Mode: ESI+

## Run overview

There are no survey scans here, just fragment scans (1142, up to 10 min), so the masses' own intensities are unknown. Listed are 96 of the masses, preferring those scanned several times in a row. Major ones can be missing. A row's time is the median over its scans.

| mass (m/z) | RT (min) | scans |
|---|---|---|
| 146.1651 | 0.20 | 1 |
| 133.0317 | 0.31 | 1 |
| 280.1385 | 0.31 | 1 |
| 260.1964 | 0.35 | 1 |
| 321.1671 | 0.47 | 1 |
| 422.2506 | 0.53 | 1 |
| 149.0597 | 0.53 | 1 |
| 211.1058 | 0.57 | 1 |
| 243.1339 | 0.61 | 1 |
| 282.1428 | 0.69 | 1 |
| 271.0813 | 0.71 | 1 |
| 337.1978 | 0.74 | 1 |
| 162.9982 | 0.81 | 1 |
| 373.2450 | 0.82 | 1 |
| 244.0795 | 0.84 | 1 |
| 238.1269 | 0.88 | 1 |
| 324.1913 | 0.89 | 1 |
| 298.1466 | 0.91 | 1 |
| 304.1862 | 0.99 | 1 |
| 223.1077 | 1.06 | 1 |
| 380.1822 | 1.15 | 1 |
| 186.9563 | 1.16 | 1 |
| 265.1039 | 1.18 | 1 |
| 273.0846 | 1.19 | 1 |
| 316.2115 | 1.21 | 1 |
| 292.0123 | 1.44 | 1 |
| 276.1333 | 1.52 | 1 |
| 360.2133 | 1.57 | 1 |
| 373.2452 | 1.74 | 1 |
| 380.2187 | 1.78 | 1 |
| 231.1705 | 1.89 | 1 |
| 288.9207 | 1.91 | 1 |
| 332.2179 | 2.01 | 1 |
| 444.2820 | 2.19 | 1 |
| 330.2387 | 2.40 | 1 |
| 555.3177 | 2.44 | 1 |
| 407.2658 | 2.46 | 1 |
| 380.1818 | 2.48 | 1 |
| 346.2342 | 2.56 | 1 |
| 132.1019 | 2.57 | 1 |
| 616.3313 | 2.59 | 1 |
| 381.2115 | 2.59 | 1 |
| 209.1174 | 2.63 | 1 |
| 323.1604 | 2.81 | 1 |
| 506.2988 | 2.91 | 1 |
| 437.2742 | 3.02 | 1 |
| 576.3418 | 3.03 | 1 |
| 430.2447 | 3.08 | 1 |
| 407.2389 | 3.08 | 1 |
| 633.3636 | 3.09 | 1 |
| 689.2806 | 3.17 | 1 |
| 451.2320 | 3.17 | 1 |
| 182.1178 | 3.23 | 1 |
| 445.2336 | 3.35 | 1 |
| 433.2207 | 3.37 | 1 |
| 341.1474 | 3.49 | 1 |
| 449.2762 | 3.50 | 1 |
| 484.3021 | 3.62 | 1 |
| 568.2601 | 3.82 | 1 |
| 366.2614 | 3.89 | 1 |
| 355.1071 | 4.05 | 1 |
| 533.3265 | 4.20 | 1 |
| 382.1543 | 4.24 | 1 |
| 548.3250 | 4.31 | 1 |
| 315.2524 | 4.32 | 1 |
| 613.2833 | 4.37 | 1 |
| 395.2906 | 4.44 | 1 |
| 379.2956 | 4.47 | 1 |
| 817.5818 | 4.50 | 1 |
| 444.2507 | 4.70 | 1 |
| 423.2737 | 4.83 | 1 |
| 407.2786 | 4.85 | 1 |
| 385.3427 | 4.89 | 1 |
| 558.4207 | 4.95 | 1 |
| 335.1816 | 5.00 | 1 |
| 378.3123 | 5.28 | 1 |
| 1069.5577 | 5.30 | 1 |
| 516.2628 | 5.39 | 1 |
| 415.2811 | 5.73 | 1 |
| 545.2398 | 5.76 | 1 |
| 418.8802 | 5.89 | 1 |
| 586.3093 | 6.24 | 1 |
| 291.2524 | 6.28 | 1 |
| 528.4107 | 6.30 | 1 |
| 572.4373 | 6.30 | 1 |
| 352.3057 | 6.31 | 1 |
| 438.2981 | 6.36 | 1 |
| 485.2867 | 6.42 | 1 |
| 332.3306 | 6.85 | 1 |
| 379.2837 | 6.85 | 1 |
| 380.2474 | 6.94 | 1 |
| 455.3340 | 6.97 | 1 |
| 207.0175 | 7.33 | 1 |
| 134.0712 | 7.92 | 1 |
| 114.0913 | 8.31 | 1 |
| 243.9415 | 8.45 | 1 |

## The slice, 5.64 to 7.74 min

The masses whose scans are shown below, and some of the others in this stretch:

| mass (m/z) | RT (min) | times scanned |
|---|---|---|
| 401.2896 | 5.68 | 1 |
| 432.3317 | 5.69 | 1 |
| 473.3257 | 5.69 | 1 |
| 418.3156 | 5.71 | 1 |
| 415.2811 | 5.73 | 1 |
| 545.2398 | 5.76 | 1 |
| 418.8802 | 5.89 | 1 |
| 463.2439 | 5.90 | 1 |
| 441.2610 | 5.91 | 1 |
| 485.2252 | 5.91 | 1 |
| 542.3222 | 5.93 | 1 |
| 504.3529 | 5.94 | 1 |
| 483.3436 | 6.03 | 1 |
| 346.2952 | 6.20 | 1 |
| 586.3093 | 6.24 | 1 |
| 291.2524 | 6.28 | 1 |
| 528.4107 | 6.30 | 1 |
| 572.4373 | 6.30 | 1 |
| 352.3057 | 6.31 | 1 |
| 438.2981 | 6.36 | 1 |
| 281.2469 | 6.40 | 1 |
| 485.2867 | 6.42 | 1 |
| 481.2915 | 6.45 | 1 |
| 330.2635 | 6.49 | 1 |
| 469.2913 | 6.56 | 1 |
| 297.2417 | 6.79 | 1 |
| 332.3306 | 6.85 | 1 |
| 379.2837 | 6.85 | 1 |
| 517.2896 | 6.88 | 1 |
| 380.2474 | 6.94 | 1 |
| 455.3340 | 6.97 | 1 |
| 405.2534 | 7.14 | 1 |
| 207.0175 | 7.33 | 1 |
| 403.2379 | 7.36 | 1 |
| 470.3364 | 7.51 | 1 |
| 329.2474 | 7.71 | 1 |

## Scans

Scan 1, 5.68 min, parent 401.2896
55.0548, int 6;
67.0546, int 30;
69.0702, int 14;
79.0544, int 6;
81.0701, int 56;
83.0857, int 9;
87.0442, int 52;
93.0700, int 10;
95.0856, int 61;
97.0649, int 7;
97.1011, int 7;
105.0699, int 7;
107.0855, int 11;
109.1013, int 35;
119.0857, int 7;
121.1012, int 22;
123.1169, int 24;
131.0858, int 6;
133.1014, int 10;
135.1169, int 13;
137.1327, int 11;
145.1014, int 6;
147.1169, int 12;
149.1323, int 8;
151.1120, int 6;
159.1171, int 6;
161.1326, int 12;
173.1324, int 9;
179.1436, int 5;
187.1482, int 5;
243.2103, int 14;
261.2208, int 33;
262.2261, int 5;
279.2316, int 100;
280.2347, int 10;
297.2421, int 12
Tentative composition C22H41O6+.
Peak assignments:
- 55.0548: C4H7+
- 67.0546: C5H7+
- 69.0702: C5H9+
- 79.0544: C6H7+
- 81.0701: C6H9+
- 83.0857: C6H11+
- 87.0442: C4H7O2+
- 93.0700: C7H9+
- 95.0856: C7H11+
- 97.0649: C6H9O+
- 97.1011: C7H13+
- 105.0699: C8H9+
- 107.0855: C8H11+
- 109.1013: C8H13+
- 119.0857: C9H11+
- 121.1012: C9H13+
- 123.1169: C9H15+
- 131.0858: C10H11+
- 133.1014: C10H13+
- 135.1169: C10H15+
- 137.1327: C10H17+
- 145.1014: C11H13+
- 147.1169: C11H15+
- 149.1323: C11H17+
- 151.1120: C10H15O+
- 159.1171: C12H15+
- 161.1326: C12H17+
- 173.1324: C13H17+
- 179.1436: C12H19O+
- 187.1482: C14H19+
- 279.2316: C18H31O2+ loss of C4H10O4
- 297.2421: C18H33O3+ loss of C4H8O3

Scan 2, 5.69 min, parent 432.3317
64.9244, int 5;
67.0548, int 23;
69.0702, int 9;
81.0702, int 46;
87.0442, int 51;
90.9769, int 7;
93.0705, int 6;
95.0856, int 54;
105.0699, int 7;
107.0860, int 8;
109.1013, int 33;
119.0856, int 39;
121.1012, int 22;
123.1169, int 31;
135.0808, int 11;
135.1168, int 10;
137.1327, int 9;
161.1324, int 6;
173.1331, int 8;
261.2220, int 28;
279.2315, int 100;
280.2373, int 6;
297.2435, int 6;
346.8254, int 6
Tentative composition C23H46NO6+. Another ion of the same compound would help confirm this.
Peak assignments:
- 67.0548: C5H7+
- 69.0702: C5H9+
- 81.0702: C6H9+
- 87.0442: C4H7O2+
- 93.0705: C7H9+
- 95.0856: C7H11+
- 105.0699: C8H9+
- 107.0860: C8H11+
- 109.1013: C8H13+
- 119.0856: C9H11+
- 121.1012: C9H13+
- 123.1169: C9H15+
- 135.0808: C9H11O+
- 135.1168: C10H15+
- 137.1327: C10H17+
- 161.1324: C12H17+
- 173.1331: C13H17+
- 297.2435: C18H33O3+ loss of C5H13NO3

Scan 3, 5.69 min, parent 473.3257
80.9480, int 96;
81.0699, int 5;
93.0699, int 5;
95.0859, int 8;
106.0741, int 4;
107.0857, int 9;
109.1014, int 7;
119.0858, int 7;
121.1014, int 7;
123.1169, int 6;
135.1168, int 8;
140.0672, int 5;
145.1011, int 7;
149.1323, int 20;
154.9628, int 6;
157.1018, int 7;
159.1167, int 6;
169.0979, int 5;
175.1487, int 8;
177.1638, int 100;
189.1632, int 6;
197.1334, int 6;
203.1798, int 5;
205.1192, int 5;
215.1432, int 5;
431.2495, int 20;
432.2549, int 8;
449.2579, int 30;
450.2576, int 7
Ion C29H45O5+, likely [M+H]+ of C29H44O5; structure open. Some main peaks are unassigned, so the spectrum may be mixed.

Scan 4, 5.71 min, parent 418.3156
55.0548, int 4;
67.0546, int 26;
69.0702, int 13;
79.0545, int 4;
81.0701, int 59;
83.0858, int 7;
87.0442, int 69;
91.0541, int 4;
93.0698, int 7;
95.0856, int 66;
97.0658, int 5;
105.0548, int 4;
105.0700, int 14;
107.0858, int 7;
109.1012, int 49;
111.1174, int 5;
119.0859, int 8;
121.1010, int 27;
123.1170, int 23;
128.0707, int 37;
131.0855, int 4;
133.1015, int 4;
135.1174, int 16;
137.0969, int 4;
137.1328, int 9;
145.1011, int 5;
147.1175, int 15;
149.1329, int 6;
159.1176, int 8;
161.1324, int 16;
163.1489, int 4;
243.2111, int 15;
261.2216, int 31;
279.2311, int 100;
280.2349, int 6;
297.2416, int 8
Fragments with one fitting formula: 161.1324 C12H17+, 159.1176 C12H15+, 149.1329 C11H17+, 147.1175 C11H15+, 145.1011 C11H13+, 137.1328 C10H17+, 135.1174 C10H15+, 123.1170 C9H15+, 121.1010 C9H13+, 119.0859 C9H11+, 109.1012 C8H13+, 107.0858 C8H11+, 105.0700 C8H9+, 95.0856 C7H11+, 93.0698 C7H9+, 87.0442 C4H7O2+, 83.0858 C6H11+, 81.0701 C6H9+, 69.0702 C5H9+, 67.0546 C5H7+. Ranked ion formulas (unconfirmed): C22H44NO6+, score 0.32. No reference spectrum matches.

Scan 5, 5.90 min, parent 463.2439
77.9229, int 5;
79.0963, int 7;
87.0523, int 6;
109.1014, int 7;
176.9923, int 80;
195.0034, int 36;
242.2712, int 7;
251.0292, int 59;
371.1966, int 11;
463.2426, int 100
Tentatively the lipid LPG O-14:1 (C20H41O8P, [M+Na]+).
Peak assignments:
- 109.1014: C8H13+
- 176.9923: C3H7NaO5P+
- 195.0034: C3H9NaO6P+
- 251.0292: C6H13NaO7P+
- 463.2426: C20H41NaO8P+ precursor

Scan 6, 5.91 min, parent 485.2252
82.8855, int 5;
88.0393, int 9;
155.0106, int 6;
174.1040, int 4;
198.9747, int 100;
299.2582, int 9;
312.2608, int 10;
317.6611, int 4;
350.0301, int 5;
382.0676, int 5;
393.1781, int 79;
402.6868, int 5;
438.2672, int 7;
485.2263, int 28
Elutes with scan 5, and the two masses fit one molecule, C20H41O8P, as [M+Na]+ there and [M+2Na-H]+ here. From this scan alone: Fragments with one fitting formula: 88.0393 C3H6NO2+. Ranked ion formulas (unconfirmed): C24H34N2NaO7+, score 0.11. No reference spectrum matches.

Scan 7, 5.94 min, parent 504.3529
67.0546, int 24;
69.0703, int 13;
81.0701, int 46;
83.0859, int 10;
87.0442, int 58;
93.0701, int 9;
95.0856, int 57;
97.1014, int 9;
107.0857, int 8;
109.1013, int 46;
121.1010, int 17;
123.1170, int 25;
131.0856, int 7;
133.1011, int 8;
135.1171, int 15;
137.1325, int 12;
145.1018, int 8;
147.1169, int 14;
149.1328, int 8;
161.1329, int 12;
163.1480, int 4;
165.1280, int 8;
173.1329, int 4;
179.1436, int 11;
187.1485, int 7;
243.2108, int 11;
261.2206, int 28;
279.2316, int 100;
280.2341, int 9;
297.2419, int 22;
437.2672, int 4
Ranked ion formulas (unconfirmed): C26H50NO8+, score 0.68. Under C26H50NO8+: fragment formulas: 297.2419 C18H33O3+, 279.2316 C18H31O2+, 261.2206 C18H29O+, 243.2108 C18H27+, 187.1485 C14H19+, 179.1436 C12H19O+, 173.1329 C13H17+, 165.1280 C11H17O+, 163.1480 C12H19+, 161.1329 C12H17+, 149.1328 C11H17+, 147.1169 C11H15+, 145.1018 C11H13+, 137.1325 C10H17+, 135.1171 C10H15+, 133.1011 C10H13+, 131.0856 C10H11+, 123.1170 C9H15+, 121.1010 C9H13+, 109.1013 C8H13+, 107.0857 C8H11+, 97.1014 C7H13+, 95.0856 C7H11+, 93.0701 C7H9+, 87.0442 C4H7O2+, 83.0859 C6H11+, 81.0701 C6H9+, 69.0703 C5H9+, 67.0546 C5H7+. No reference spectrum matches. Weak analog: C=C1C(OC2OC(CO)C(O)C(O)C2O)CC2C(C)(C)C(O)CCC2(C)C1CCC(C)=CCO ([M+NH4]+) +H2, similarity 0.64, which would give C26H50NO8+.

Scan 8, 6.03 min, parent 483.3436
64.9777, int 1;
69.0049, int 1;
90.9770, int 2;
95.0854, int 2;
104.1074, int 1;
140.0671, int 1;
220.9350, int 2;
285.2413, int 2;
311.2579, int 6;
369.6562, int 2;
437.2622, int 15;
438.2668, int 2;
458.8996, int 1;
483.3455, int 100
Ion formula C29H48NaO4+; adduct and structure open. Another ion of the same compound would help confirm this.

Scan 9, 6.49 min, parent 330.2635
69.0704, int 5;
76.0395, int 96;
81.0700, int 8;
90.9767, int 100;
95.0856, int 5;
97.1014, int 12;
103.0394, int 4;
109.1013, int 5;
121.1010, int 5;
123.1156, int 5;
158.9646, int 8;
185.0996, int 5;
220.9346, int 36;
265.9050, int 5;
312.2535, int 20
Ion C18H36NO4+, likely [M+H]+ of C18H35NO4; structure open.

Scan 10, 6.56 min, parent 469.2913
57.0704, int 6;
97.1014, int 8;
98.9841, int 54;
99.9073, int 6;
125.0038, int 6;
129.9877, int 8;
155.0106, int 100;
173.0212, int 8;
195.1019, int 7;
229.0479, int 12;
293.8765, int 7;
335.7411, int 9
Tentatively the lipid LPG O-16:1 (C22H45O8P, [M+H]+).
Peak assignments:
- 57.0704: C4H9+
- 97.1014: C7H13+
- 98.9841: H4O4P+
- 155.0106: C3H8O5P+
- 173.0212: C3H10O6P+
- 195.1019: C11H15O3+
- 229.0479: C6H14O7P+

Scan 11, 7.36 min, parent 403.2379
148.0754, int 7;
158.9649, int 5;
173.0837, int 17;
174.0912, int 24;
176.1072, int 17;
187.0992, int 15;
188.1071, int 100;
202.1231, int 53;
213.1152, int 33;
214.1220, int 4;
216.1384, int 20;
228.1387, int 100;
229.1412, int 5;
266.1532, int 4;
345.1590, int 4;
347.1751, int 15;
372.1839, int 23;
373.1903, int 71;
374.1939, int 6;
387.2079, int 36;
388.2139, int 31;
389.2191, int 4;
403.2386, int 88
Tentative composition C26H31N2O2+. This scan alone may not settle the call.
Peak assignments:
- 148.0754: C9H10NO+
- 173.0837: C11H11NO+•
- 174.0912: C11H12NO+
- 176.1072: C11H14NO+
- 187.0992: C12H13NO+•
- 188.1071: C12H14NO+
- 202.1231: C13H16NO+
- 213.1152: C14H15NO+•
- 214.1220: C14H16NO+ loss of C12H15NO
- 216.1384: C14H18NO+ loss of C12H13NO
- 228.1387: C15H18NO+ loss of C11H13NO
- 266.1532: C18H20NO+ loss of C8H11NO
- 345.1590: C22H21N2O2+ loss of C4H10
- 347.1751: C22H23N2O2+ loss of C4H8
- 373.1903: C24H25N2O2+ loss of C2H6
- 387.2079: C25H27N2O2+ loss of CH4
- 388.2139: C25H28N2O2+•
- 403.2386: C26H31N2O2+ precursor

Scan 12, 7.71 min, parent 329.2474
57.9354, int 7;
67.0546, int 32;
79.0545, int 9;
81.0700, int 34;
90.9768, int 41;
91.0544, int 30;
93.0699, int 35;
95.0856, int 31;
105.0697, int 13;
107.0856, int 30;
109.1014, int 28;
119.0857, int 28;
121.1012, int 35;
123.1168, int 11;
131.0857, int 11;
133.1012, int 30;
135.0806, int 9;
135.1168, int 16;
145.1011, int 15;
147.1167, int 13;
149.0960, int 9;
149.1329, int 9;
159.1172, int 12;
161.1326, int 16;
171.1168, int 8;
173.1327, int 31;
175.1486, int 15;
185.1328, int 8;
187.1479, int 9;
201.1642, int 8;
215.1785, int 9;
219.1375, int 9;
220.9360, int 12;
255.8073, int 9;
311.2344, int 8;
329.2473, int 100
Ion formula C22H33O2+; adduct and structure open.
Peak assignments:
- 67.0546: C5H7+
- 79.0545: C6H7+
- 81.0700: C6H9+
- 91.0544: C7H7+
- 93.0699: C7H9+
- 95.0856: C7H11+
- 105.0697: C8H9+
- 107.0856: C8H11+
- 109.1014: C8H13+
- 119.0857: C9H11+
- 121.1012: C9H13+
- 123.1168: C9H15+
- 131.0857: C10H11+ loss of C12H22O2
- 133.1012: C10H13+ loss of C12H20O2
- 135.0806: C9H11O+ loss of C13H22O
- 135.1168: C10H15+ loss of C12H18O2
- 145.1011: C11H13+ loss of C11H20O2
- 147.1167: C11H15+ loss of C11H18O2
- 149.0960: C10H13O+ loss of C12H20O
- 149.1329: C11H17+ loss of C11H16O2
- 159.1172: C12H15+ loss of C10H18O2
- 161.1326: C12H17+ loss of C10H16O2
- 171.1168: C13H15+ loss of C9H18O2
- 173.1327: C13H17+ loss of C9H16O2
- 175.1486: C13H19+ loss of C9H14O2
- 185.1328: C14H17+ loss of C8H16O2
- 187.1479: C14H19+ loss of C8H14O2
- 201.1642: C15H21+ loss of C7H12O2
- 215.1785: C16H23+ loss of C6H10O2
- 219.1375: C14H19O2+ loss of C8H14
- 329.2473: C22H33O2+ precursor

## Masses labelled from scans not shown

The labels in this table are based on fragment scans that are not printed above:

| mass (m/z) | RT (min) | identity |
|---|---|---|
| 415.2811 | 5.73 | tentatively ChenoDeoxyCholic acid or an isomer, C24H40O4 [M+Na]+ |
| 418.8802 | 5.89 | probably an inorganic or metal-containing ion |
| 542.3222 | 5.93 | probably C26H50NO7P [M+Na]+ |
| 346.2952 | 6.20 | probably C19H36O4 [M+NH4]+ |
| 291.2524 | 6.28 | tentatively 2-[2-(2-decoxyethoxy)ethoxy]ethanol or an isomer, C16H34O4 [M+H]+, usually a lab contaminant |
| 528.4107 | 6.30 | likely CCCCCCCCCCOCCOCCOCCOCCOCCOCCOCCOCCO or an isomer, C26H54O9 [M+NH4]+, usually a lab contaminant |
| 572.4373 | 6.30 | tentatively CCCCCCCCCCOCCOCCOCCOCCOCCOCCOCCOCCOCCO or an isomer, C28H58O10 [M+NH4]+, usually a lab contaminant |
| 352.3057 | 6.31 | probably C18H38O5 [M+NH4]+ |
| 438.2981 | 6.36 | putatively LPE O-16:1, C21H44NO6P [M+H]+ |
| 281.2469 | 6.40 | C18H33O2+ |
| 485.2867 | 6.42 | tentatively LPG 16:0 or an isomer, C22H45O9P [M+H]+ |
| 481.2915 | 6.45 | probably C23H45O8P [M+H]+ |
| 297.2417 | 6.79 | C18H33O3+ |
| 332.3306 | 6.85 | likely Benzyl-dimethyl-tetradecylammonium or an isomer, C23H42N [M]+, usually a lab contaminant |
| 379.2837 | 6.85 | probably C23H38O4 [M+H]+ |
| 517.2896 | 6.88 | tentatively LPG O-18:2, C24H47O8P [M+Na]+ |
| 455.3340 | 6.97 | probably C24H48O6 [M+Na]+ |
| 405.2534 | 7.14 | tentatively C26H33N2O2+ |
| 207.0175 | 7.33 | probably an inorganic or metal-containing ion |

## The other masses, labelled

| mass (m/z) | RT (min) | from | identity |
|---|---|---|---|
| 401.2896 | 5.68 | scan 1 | tentatively C22H41O6+ |
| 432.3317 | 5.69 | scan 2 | tentatively C23H46NO6+ |
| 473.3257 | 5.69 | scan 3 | probably C29H44O5 [M+H]+ (the spectrum may be mixed) |
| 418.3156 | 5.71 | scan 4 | not assigned |
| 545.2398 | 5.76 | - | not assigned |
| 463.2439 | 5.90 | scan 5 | tentatively LPG O-14:1, C20H41O8P [M+Na]+ |
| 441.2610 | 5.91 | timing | probably [M+H]+ of the molecule that gives 463.2439 (tentatively LPG O-14:1) |
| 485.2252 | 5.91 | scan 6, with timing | probably [M+2Na-H]+ of the molecule that gives 463.2439 (tentatively LPG O-14:1) |
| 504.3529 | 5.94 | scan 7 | not assigned |
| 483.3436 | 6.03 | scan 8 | probably C29H48NaO4+ |
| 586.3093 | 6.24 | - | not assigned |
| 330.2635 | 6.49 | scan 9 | probably C18H35NO4 [M+H]+ |
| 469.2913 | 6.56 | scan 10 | tentatively LPG O-16:1, C22H45O8P [M+H]+ |
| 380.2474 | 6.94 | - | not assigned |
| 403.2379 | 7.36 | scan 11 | tentatively C26H31N2O2+ |
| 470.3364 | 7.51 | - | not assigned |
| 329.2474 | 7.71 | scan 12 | C22H33O2+ |

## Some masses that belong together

- At 5.90 min, 3 masses probably come from one molecule, tentatively LPG O-14:1 (C20H41O8P): 463.2439 [M+Na]+, 441.2610 [M+H]+ and 485.2252 [M+2Na-H]+.